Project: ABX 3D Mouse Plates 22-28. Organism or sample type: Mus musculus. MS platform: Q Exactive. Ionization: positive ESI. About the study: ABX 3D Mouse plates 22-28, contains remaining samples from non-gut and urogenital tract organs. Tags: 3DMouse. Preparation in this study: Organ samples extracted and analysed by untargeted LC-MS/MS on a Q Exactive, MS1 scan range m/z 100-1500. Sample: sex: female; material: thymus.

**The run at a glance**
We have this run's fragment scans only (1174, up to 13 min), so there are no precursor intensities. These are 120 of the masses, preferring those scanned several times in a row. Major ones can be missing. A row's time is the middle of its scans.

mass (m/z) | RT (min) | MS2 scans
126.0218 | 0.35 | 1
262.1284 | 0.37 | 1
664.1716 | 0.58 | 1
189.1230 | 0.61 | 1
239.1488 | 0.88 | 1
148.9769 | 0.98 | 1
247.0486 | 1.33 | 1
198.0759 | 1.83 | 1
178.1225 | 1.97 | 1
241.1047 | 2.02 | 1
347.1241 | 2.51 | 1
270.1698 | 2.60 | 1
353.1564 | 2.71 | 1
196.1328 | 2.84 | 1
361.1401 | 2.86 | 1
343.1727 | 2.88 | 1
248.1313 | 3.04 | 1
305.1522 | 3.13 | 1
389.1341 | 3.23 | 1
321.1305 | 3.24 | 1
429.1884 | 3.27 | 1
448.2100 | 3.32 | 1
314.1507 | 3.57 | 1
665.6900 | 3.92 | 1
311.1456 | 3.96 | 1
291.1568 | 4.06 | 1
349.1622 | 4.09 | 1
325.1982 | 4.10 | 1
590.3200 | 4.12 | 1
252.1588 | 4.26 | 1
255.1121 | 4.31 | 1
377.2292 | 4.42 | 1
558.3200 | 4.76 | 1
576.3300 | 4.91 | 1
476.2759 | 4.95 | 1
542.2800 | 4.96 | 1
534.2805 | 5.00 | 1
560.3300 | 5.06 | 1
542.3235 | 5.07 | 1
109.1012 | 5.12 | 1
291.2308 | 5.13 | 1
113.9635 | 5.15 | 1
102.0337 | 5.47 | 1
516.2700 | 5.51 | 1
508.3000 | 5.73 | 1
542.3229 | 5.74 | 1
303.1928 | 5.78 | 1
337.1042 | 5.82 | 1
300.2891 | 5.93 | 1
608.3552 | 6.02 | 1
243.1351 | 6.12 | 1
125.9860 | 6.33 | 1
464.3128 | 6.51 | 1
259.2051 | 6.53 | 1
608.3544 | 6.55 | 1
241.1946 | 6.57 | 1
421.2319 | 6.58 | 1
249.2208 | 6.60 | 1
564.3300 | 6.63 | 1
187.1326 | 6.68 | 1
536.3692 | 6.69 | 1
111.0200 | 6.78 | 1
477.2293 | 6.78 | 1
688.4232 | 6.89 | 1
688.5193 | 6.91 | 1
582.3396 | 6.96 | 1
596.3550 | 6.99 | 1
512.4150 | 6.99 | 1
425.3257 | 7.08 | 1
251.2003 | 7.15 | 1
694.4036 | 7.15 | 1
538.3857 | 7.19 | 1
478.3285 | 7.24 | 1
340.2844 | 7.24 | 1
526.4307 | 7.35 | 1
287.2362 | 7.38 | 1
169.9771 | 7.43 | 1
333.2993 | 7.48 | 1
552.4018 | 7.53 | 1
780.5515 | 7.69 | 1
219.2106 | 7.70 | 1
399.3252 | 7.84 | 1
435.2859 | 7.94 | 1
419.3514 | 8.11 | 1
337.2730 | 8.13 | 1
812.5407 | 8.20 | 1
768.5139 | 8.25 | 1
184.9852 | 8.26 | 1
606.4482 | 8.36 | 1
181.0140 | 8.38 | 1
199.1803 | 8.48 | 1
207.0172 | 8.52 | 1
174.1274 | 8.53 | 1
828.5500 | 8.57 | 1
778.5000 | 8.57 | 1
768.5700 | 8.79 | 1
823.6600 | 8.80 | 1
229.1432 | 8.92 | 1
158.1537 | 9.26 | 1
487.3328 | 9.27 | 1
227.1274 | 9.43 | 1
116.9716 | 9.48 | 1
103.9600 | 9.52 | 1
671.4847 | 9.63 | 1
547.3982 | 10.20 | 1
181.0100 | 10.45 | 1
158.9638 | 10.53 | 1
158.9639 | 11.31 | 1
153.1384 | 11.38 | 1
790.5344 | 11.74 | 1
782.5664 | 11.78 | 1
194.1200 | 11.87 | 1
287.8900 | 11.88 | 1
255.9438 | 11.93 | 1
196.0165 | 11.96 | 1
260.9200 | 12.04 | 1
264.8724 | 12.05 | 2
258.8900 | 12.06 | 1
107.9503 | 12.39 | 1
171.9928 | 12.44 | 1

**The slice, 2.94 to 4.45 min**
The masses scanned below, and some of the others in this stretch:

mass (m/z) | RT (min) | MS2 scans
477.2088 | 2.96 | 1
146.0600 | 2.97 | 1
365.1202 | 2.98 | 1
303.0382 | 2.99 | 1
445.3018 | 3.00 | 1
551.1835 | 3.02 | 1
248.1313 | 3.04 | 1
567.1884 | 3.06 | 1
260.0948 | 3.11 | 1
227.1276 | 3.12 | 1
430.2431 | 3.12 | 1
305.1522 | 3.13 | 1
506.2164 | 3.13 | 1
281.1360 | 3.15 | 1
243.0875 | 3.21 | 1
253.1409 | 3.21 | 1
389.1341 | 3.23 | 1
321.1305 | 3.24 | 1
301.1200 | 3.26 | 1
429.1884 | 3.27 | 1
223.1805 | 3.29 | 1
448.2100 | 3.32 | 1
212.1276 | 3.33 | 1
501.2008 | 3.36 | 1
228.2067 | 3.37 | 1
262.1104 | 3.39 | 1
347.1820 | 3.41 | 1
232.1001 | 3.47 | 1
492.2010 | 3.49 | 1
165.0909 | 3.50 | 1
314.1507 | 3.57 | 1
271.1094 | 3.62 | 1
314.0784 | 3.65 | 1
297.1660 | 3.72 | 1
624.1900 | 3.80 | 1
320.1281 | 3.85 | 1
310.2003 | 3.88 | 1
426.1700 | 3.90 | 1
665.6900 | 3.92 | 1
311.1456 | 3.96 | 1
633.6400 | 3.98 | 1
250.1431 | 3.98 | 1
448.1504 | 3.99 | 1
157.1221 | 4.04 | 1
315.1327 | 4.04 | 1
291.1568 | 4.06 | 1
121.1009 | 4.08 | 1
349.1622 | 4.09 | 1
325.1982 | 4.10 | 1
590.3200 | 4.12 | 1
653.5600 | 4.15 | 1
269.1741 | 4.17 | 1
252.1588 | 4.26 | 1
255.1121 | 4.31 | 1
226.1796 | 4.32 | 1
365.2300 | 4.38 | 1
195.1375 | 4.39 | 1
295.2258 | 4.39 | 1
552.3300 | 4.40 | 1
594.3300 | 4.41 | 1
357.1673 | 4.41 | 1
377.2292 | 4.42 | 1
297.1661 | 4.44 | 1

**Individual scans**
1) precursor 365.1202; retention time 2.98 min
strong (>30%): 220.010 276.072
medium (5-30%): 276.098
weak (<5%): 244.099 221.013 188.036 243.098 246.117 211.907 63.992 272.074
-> Formula: undetermined. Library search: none.

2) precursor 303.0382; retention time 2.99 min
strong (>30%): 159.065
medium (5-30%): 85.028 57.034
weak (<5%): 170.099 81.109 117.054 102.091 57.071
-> Small ions: 159.065 C7H11O4+, 85.028 C4H5O2+, 57.034 C3H5O+. Formula: undetermined. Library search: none.

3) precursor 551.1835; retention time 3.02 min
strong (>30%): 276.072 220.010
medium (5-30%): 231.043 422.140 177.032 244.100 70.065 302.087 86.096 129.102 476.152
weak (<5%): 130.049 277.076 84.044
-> Precursor loses C5H7NO3 to 422.140. Small ions: 129.102 C6H13N2O+, 86.096 C5H12N+, 70.065 C4H8N+. Candidate ion formulas, none certain: C29H31N2O7S+, score 0.11. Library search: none.

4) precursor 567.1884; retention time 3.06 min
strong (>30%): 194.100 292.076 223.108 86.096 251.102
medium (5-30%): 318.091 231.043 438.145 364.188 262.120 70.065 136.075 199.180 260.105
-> Precursor loses C5H7NO3 to 438.145. Small ions: 136.075 C8H10NO+, 86.096 C5H12N+, 70.065 C4H8N+. Commonly read as 70.065 (proline immonium), though other structures fit. Formula: undetermined. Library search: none.

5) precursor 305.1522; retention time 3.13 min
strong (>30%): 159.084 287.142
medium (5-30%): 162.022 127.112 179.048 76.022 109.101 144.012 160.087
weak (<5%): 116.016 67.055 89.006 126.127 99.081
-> C13H25N2O4S+; most likely C13H24N2O4S as [M+H]+. No structure assigned. Estimated probability 0.91. Class: Carboxylic acids and derivatives.
Chance of each structure for C13H24N2O4S [M+H]+:
  CCCCCC(=O)CCSCC(N)C(=O)NCC(=O)O (in silico): 22%
  something else: 78%
Assigned peaks:
  m/z 287.142 C13H23N2O3S+ (H2O lost)
  m/z 179.048 C5H11N2O3S+
  m/z 162.022 C5H8NO3S+
  m/z 159.084 C8H15OS+
  m/z 144.012 C5H6NO2S+
  m/z 127.112 C8H15O+
  m/z 116.016 C4H6NOS+
  m/z 109.101 C8H13+
  m/z 76.022 C2H6NS+
  m/z 67.055 C5H7+

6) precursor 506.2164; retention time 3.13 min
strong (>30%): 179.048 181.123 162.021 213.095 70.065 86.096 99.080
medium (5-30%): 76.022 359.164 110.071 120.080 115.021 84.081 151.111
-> C21H36N3O9S+; most likely C21H35N3O9S as [M+H]+. No structure assigned. Estimated probability 0.93.
Assigned peaks:
  m/z 359.164 C16H27N2O5S+
  m/z 213.095 C11H17O2S+
  m/z 181.123 C11H17O2+
  m/z 162.021 C5H8NO3S+
  m/z 151.111 C10H15O+
  m/z 120.080 C8H10N+
  m/z 115.021 C5H7OS+
  m/z 110.071 C5H8N3+
  m/z 99.080 C6H11O+
  m/z 86.096 C5H12N+
  m/z 84.081 C5H10N+
  m/z 76.022 C2H6NS+
  m/z 70.065 C4H8N+

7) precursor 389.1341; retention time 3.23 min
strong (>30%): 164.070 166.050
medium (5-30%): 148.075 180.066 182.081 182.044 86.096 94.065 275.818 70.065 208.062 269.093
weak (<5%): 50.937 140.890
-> Candidate ion formulas, none certain: C19H21N2O7+, score 0.77. The first would be C19H20N2O7 as [M+H]+. Under C19H21N2O7+: peaks explained: 182.081 C9H12NO3+, 182.044 C8H8NO4+, 180.066 C9H10NO3+, 166.050 C8H8NO3+, 164.070 C9H10NO2+, 148.075 C9H10NO+, 94.065 C6H8N+, 86.096 C5H12N+, 70.065 C4H8N+. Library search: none.

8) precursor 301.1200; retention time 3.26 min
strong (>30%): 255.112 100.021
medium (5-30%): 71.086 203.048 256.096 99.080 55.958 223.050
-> Small ions: 99.080 C6H11O+, 71.086 C5H11+. Formula: undetermined. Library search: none.

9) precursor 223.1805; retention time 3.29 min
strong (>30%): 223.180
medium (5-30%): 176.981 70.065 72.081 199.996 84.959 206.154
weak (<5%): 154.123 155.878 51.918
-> Precursor loses NH3 to 206.154. Small ions: 154.123 C9H16NO+, 72.081 C4H10N+, 70.065 C4H8N+. Commonly read as 70.065 (proline immonium), though other structures fit. Formula: undetermined. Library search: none.

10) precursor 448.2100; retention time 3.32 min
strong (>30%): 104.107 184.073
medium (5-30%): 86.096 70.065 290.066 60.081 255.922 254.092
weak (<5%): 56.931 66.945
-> Small ions: 104.107 C5H14NO+, 86.096 C5H12N+, 70.065 C4H8N+, 60.081 C3H10N+. Commonly read as 104.107 (choline), though other structures fit. Candidate ion formulas, none certain: C19H34N3O7S+, score 0.17. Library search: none.

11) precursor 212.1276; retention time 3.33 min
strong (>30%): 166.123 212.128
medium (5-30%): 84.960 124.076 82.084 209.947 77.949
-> The ion is C11H18NO3+. Estimated probability 0.91.
Assigned peaks:
  m/z 212.128 C11H18NO3+ (precursor)
  m/z 166.123 C10H16NO+ (CH2O2 lost)
  m/z 124.076 C7H10NO+ (C4H8O2 lost)

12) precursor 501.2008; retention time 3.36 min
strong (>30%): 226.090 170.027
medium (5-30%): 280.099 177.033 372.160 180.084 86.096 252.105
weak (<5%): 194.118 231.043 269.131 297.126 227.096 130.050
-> C21H33N4O8S+; most likely C21H32N4O8S as [M+H]+. No structure assigned. Estimated probability 0.88.
Assigned peaks:
  m/z 372.160 C16H26N3O5S+
  m/z 269.131 C13H21N2O2S+
  m/z 252.105 C13H18NO2S+
  m/z 226.090 C11H16NO2S+
  m/z 194.118 C11H16NO2+
  m/z 180.084 C10H14NS+
  m/z 170.027 C7H8NO2S+
  m/z 86.096 C5H12N+

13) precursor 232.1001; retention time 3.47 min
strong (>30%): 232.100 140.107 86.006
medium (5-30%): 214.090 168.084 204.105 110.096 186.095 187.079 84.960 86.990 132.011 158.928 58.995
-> Ion formula probably C10H18NO3S+. Estimated probability 0.66.
Chance of each structure for C10H17NO3S [M+H]+:
  CCCCCC(=O)C1NC(C(=O)O)CS1 (in silico): 17%
  something else: 83%
Assigned peaks:
  m/z 232.100 C10H18NO3S+ (precursor)
  m/z 214.090 C10H16NO2S+ (H2O lost)
  m/z 204.105 C9H18NO2S+ (CO lost)
  m/z 187.079 C9H15O2S+ (CH3NO lost)
  m/z 186.095 C9H16NOS+ (CH2O2 lost)
  m/z 168.084 C9H14NS+ (CH2O2 + H2O lost)
  m/z 140.107 C8H14NO+ (C2H4O2S lost)
  m/z 132.011 C4H6NO2S+
  m/z 110.096 C7H12N+
  m/z 86.990 C3H3OS+
  m/z 86.006 C3H4NS+
  m/z 58.995 C2H3S+

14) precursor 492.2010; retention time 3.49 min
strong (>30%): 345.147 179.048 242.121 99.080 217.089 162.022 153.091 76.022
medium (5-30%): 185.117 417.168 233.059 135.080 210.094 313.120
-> C20H34N3O9S+; most likely C20H33N3O9S as [M+H]+. No structure assigned. Estimated probability 0.89.
Chance of each structure for C20H33N3O9S [M+H]+:
  CCCCCC(=O)CC(SCC(NC(=O)CCC(N)C(=O)O)C(=O)NCC(=O)O)C(=O)OC (in silico): 15%
  something else: 85%
Assigned peaks:
  m/z 417.168 C18H29N2O7S+ (C2H5NO2 lost)
  m/z 345.147 C15H25N2O5S+
  m/z 313.120 C14H21N2O4S+
  m/z 242.121 C12H20NO2S+
  m/z 217.089 C10H17O3S+
  m/z 210.094 C11H16NOS+
  m/z 185.117 C10H17O3+
  m/z 162.022 C5H8NO3S+
  m/z 153.091 C9H13O2+
  m/z 135.080 C9H11O+
  m/z 99.080 C6H11O+
  m/z 76.022 C2H6NS+

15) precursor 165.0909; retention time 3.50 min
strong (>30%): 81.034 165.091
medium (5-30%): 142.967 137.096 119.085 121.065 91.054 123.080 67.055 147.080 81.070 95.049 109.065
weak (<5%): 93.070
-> The ion is C10H13O2+. Estimated probability 1.00.
Assigned peaks:
  m/z 165.091 C10H13O2+ (precursor)
  m/z 147.080 C10H11O+ (H2O lost)
  m/z 137.096 C9H13O+ (CO lost)
  m/z 123.080 C8H11O+ (C2H2O lost)
  m/z 121.065 C8H9O+ (C2H4O lost)
  m/z 119.085 C9H11+ (CH2O2 lost)
  m/z 109.065 C7H9O+ (C3H4O lost)
  m/z 95.049 C6H7O+ (C4H6O lost)
  m/z 93.070 C7H9+ (C3H4O2 lost)
  m/z 91.054 C7H7+ (C3H6O2 lost)
  m/z 81.070 C6H9+ (C4H4O2 lost)
  m/z 81.034 C5H5O+ (C5H8O lost)
  m/z 67.055 C5H7+ (C5H6O2 lost)

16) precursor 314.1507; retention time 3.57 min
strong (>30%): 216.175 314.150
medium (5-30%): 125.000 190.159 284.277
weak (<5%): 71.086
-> Ion formula probably C20H21NNaO+. Another ion of the same compound would help confirm this. Much of the strong signal is not assigned to this ion.

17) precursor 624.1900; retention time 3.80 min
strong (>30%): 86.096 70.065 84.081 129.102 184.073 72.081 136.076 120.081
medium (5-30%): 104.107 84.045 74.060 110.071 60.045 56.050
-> Small ions: 136.076 C8H10NO+, 129.102 C6H13N2O+, 120.081 C8H10N+, 110.071 C5H8N3+, 104.107 C5H14NO+, 86.096 C5H12N+, 84.081 C5H10N+, 84.045 C4H6NO+, 74.060 C3H8NO+, 72.081 C4H10N+, 70.065 C4H8N+, 60.045 C2H6NO+, 56.050 C3H6N+. Commonly read as 136.076 (tyrosine immonium), 120.081 (phenylalanine immonium), 104.107 (choline), though other structures fit. Formula: undetermined. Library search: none.

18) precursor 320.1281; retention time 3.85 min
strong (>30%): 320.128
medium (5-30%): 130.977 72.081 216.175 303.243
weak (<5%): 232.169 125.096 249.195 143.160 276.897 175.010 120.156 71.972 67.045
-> Small ions: 125.096 C8H13O+, 72.081 C4H10N+. Formula: undetermined. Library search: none.

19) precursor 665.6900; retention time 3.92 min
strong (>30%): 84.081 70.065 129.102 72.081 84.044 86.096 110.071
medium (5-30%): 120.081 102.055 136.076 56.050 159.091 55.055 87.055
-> Small ions: 159.091 C10H11N2+, 136.076 C8H10NO+, 129.102 C6H13N2O+, 120.081 C8H10N+, 110.071 C5H8N3+, 102.055 C4H8NO2+, 87.055 C3H7N2O+, 86.096 C5H12N+, 84.081 C5H10N+, 84.044 C4H6NO+, 72.081 C4H10N+, 70.065 C4H8N+, 56.050 C3H6N+, 55.055 C4H7+. Commonly read as 136.076 (tyrosine immonium), 120.081 (phenylalanine immonium), 110.071 (histidine immonium), though other structures fit. Candidate ion formulas, none certain: C43H89N2O2+, score 0.34. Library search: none.

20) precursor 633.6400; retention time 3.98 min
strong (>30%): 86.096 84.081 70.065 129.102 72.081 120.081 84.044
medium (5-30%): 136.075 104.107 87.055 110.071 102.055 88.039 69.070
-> Small ions: 136.075 C8H10NO+, 129.102 C6H13N2O+, 120.081 C8H10N+, 110.071 C5H8N3+, 104.107 C5H14NO+, 102.055 C4H8NO2+, 88.039 C3H6NO2+, 87.055 C3H7N2O+, 86.096 C5H12N+, 84.081 C5H10N+, 84.044 C4H6NO+, 72.081 C4H10N+, 70.065 C4H8N+, 69.070 C5H9+. Commonly read as 136.075 (tyrosine immonium), 120.081 (phenylalanine immonium), 110.071 (histidine immonium), though other structures fit. Candidate ion formulas, none certain: C40H81N4O+, score 0.17. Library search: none.

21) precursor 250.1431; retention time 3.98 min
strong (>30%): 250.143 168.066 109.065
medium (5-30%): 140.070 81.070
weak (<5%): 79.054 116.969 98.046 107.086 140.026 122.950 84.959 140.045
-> The ion is C14H20NO3+. Estimated probability 1.00.
Assigned peaks:
  m/z 250.143 C14H20NO3+ (precursor)
  m/z 168.066 C8H10NO3+ (C6H10 lost)
  m/z 140.070 C7H10NO2+
  m/z 109.065 C7H9O+
  m/z 107.086 C8H11+
  m/z 81.070 C6H9+
  m/z 79.054 C6H7+

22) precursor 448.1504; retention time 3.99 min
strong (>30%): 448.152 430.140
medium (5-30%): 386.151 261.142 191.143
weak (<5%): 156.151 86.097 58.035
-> Ion formula probably C19H27N3NaO6S+. Another ion of the same compound would help confirm this. Estimated probability 0.69.
Assigned peaks:
  m/z 448.152 C19H27N3NaO6S+ (precursor)
  m/z 430.140 C19H25N3NaO5S+ (H2O lost)
  m/z 386.151 C18H25N3NaO3S+ (CH2O3 lost)
  m/z 191.143 C13H19O+
  m/z 86.097 C5H12N+

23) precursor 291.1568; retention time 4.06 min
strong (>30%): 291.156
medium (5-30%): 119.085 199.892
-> The ion is C15H24NaO4+. Another ion of the same compound would help confirm this. Estimated probability 0.94.
Assigned peaks:
  m/z 291.156 C15H24NaO4+ (precursor)
  m/z 119.085 C9H11+

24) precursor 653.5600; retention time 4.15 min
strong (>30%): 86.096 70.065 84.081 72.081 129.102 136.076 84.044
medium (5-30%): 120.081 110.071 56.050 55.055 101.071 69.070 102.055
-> Small ions: 136.076 C8H10NO+, 129.102 C6H13N2O+, 120.081 C8H10N+, 110.071 C5H8N3+, 102.055 C4H8NO2+, 101.071 C4H9N2O+, 86.096 C5H12N+, 84.081 C5H10N+, 84.044 C4H6NO+, 72.081 C4H10N+, 70.065 C4H8N+, 69.070 C5H9+, 56.050 C3H6N+, 55.055 C4H7+. Commonly read as 136.076 (tyrosine immonium), 120.081 (phenylalanine immonium), 110.071 (histidine immonium), though other structures fit. Candidate ion formulas, none certain: C42H73N2O3+, score 0.35. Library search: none.

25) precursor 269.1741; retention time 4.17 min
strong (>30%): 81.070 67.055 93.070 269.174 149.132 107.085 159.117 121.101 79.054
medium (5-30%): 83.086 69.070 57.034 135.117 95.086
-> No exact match. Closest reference: Dodecanedioic acid, O=C(O)CCCCCCCCCCC(=O)O ([M+H-H2O]+ 213.1485), shifted by +56.0262 (+C3H4O). That gives C15H25O4+. The scaffold is a hypothesis.
Assigned peaks:
  m/z 269.174 C15H25O4+ (precursor)
  m/z 159.117 C12H15+
  m/z 149.132 C11H17+
  m/z 135.117 C10H15+
  m/z 121.101 C9H13+
  m/z 107.085 C8H11+
  m/z 95.086 C7H11+
  m/z 93.070 C7H9+
  m/z 83.086 C6H11+
  m/z 81.070 C6H9+
  m/z 79.054 C6H7+
  m/z 69.070 C5H9+
  m/z 67.055 C5H7+
  m/z 57.034 C3H5O+

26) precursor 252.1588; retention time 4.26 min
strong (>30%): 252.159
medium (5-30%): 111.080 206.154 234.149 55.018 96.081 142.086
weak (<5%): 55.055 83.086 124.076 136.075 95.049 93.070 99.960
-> C14H22NO3+; most likely C14H21NO3 as [M+H]+. No structure assigned. Estimated probability 0.82.
Assigned peaks:
  m/z 252.159 C14H22NO3+ (precursor)
  m/z 234.149 C14H20NO2+ (H2O lost)
  m/z 206.154 C13H20NO+ (CH2O2 lost)
  m/z 142.086 C7H12NO2+
  m/z 136.075 C8H10NO+
  m/z 124.076 C7H10NO+
  m/z 111.080 C7H11O+
  m/z 96.081 C6H10N+
  m/z 95.049 C6H7O+
  m/z 93.070 C7H9+
  m/z 83.086 C6H11+
  m/z 55.055 C4H7+
  m/z 55.018 C3H3O+

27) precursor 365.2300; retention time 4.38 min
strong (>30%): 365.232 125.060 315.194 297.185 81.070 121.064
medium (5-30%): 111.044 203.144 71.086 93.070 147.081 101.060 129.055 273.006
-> Ion formula probably C21H33O5+. This scan alone may not settle the call. Estimated probability 0.54.
Assigned peaks:
  m/z 365.232 C21H33O5+ (precursor)
  m/z 315.194 C20H27O3+
  m/z 297.185 C20H25O2+
  m/z 203.144 C14H19O+
  m/z 147.081 C10H11O+
  m/z 129.055 C6H9O3+
  m/z 125.060 C7H9O2+
  m/z 121.064 C8H9O+
  m/z 111.044 C6H7O2+
  m/z 101.060 C5H9O2+
  m/z 93.070 C7H9+
  m/z 81.070 C6H9+
  m/z 71.086 C5H11+

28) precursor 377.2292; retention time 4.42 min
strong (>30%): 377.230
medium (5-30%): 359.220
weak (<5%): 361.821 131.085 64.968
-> The ion is C20H34NaO5+. Estimated probability 0.98.
Assigned peaks:
  m/z 377.230 C20H34NaO5+ (precursor)
  m/z 359.220 C20H32NaO4+ (H2O lost)
  m/z 131.085 C10H11+

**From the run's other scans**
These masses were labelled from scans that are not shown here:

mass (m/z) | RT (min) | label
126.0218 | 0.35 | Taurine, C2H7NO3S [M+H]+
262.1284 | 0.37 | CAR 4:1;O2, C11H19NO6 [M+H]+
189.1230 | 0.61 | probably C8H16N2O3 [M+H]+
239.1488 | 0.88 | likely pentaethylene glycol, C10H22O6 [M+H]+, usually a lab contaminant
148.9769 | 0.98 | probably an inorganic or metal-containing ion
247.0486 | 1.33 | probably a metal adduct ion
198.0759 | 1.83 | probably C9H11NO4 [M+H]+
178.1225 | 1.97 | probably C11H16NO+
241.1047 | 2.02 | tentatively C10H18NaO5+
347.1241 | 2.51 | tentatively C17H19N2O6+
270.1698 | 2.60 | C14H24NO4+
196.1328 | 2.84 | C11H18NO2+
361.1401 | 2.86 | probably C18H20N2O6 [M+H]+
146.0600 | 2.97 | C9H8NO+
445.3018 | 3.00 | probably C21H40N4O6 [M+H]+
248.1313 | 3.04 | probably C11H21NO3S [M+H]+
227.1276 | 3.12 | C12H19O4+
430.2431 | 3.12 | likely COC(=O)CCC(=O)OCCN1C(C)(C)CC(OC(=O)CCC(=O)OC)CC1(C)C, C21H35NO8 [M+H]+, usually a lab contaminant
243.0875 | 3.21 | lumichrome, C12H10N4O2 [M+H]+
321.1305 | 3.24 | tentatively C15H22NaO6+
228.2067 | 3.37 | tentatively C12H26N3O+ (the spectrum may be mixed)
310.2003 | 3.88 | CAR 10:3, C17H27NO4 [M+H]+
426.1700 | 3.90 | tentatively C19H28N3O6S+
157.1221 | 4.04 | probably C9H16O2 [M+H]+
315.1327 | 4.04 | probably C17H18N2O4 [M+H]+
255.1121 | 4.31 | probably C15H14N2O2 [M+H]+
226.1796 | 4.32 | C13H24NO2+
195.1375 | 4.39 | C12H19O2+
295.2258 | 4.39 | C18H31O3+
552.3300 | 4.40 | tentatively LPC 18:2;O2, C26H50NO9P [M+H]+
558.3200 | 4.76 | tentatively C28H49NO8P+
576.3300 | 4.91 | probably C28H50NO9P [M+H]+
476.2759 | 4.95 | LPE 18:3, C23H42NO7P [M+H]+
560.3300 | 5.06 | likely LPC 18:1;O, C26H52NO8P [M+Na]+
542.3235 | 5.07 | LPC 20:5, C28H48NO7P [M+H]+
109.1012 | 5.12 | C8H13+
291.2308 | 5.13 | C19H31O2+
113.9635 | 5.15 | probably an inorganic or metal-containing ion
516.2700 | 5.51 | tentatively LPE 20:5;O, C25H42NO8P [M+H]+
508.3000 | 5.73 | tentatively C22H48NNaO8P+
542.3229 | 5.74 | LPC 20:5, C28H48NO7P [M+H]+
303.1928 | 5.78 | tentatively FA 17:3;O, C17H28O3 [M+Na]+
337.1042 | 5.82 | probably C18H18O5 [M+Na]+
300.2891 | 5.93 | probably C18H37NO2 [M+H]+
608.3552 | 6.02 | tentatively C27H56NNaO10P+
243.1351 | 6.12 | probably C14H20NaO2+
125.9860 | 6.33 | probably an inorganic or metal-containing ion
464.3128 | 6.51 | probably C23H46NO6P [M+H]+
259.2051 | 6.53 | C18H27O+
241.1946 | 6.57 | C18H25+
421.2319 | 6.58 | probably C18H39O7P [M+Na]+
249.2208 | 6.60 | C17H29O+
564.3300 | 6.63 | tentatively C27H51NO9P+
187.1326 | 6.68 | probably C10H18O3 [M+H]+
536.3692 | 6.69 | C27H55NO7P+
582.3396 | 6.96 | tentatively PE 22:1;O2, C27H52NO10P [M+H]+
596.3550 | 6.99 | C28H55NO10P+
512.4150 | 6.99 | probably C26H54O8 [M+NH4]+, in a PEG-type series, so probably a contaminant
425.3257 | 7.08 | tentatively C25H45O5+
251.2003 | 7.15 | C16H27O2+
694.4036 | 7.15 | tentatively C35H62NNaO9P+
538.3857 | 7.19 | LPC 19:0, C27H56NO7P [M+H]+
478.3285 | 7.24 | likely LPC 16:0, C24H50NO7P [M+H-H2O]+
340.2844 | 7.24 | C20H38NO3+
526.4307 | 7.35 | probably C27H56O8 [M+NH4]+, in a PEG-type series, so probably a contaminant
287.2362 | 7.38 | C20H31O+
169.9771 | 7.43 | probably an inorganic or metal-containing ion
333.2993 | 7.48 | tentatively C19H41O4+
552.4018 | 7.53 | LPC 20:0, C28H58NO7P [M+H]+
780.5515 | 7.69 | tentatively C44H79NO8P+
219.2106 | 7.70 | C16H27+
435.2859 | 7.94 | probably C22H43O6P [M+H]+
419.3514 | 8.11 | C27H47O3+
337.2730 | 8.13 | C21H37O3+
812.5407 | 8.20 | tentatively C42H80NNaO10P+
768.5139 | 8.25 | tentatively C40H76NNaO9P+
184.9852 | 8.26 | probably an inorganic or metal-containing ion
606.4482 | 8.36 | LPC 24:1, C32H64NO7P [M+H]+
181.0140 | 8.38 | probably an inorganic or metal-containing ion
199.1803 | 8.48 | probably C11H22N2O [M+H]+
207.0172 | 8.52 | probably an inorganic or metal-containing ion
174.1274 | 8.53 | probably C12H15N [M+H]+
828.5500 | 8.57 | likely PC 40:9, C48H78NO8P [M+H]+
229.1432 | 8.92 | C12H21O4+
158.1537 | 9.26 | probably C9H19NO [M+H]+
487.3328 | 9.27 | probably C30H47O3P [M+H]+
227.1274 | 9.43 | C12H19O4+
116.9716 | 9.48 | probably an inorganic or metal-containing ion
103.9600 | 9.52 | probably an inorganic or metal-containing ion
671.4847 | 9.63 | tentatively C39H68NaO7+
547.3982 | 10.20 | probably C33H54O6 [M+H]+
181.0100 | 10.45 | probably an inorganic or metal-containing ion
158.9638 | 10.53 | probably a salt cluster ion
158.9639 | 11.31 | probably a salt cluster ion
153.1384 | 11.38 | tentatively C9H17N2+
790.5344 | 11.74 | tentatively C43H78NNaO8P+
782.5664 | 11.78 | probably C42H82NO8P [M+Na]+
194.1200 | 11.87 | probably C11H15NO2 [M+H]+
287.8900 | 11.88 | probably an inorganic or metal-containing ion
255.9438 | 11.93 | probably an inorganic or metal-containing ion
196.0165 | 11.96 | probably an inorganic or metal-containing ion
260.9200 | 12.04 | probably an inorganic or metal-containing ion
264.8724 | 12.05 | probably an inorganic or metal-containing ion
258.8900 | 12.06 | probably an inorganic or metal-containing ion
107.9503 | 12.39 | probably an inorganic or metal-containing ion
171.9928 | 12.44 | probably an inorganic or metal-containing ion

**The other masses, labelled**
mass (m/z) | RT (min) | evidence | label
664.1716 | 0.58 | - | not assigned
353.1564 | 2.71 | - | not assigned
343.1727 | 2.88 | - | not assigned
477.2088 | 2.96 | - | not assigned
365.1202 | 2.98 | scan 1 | not assigned
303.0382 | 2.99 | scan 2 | not assigned
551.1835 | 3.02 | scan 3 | not assigned
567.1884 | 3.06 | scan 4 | not assigned
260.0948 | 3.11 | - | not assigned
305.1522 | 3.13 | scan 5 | probably C13H24N2O4S [M+H]+
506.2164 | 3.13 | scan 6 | probably C21H35N3O9S [M+H]+
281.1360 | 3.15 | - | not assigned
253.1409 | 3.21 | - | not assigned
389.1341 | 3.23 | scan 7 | not assigned
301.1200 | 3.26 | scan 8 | not assigned
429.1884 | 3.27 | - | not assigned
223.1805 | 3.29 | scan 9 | not assigned
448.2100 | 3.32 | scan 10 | not assigned
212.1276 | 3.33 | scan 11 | C11H18NO3+
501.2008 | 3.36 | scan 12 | probably C21H32N4O8S [M+H]+
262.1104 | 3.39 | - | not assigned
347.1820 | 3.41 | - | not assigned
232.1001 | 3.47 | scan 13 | tentatively C10H18NO3S+
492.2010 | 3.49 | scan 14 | probably C20H33N3O9S [M+H]+
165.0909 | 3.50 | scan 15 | C10H13O2+
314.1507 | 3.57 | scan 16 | tentatively C20H21NNaO+ (the spectrum may be mixed)
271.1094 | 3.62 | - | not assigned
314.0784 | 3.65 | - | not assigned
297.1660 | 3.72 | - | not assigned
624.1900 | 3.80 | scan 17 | not assigned
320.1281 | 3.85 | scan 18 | not assigned
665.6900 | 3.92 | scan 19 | not assigned
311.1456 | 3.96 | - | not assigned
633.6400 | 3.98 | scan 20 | not assigned
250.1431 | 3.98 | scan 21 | C14H20NO3+
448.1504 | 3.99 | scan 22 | tentatively C19H27N3NaO6S+
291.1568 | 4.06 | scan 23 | probably C15H24NaO4+
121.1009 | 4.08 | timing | probably [M+H-2H2O]+ of the molecule that gives 157.1221 (C9H16O2)
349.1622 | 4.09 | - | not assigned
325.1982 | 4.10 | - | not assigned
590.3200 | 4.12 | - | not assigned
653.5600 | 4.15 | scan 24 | not assigned
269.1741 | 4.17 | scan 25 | C15H25O4+
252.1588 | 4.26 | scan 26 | probably C14H21NO3 [M+H]+
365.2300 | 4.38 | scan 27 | tentatively C21H33O5+
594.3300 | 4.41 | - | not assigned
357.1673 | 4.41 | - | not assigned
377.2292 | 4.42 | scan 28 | C20H34NaO5+
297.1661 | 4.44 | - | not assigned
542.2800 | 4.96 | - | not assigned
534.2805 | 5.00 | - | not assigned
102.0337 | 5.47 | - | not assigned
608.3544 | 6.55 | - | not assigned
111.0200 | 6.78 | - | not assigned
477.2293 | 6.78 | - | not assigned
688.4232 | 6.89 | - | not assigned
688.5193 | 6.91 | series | likely a PEG-type polymer or detergent, one of a series 44.026 Da apart in neutral mass
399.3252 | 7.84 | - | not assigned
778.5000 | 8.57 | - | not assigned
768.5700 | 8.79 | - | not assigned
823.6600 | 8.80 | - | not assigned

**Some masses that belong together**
- At 4.04 min, 2 masses probably come from one molecule, C9H16O2: 157.1221 [M+H]+ and 121.1009 [M+H-2H2O]+.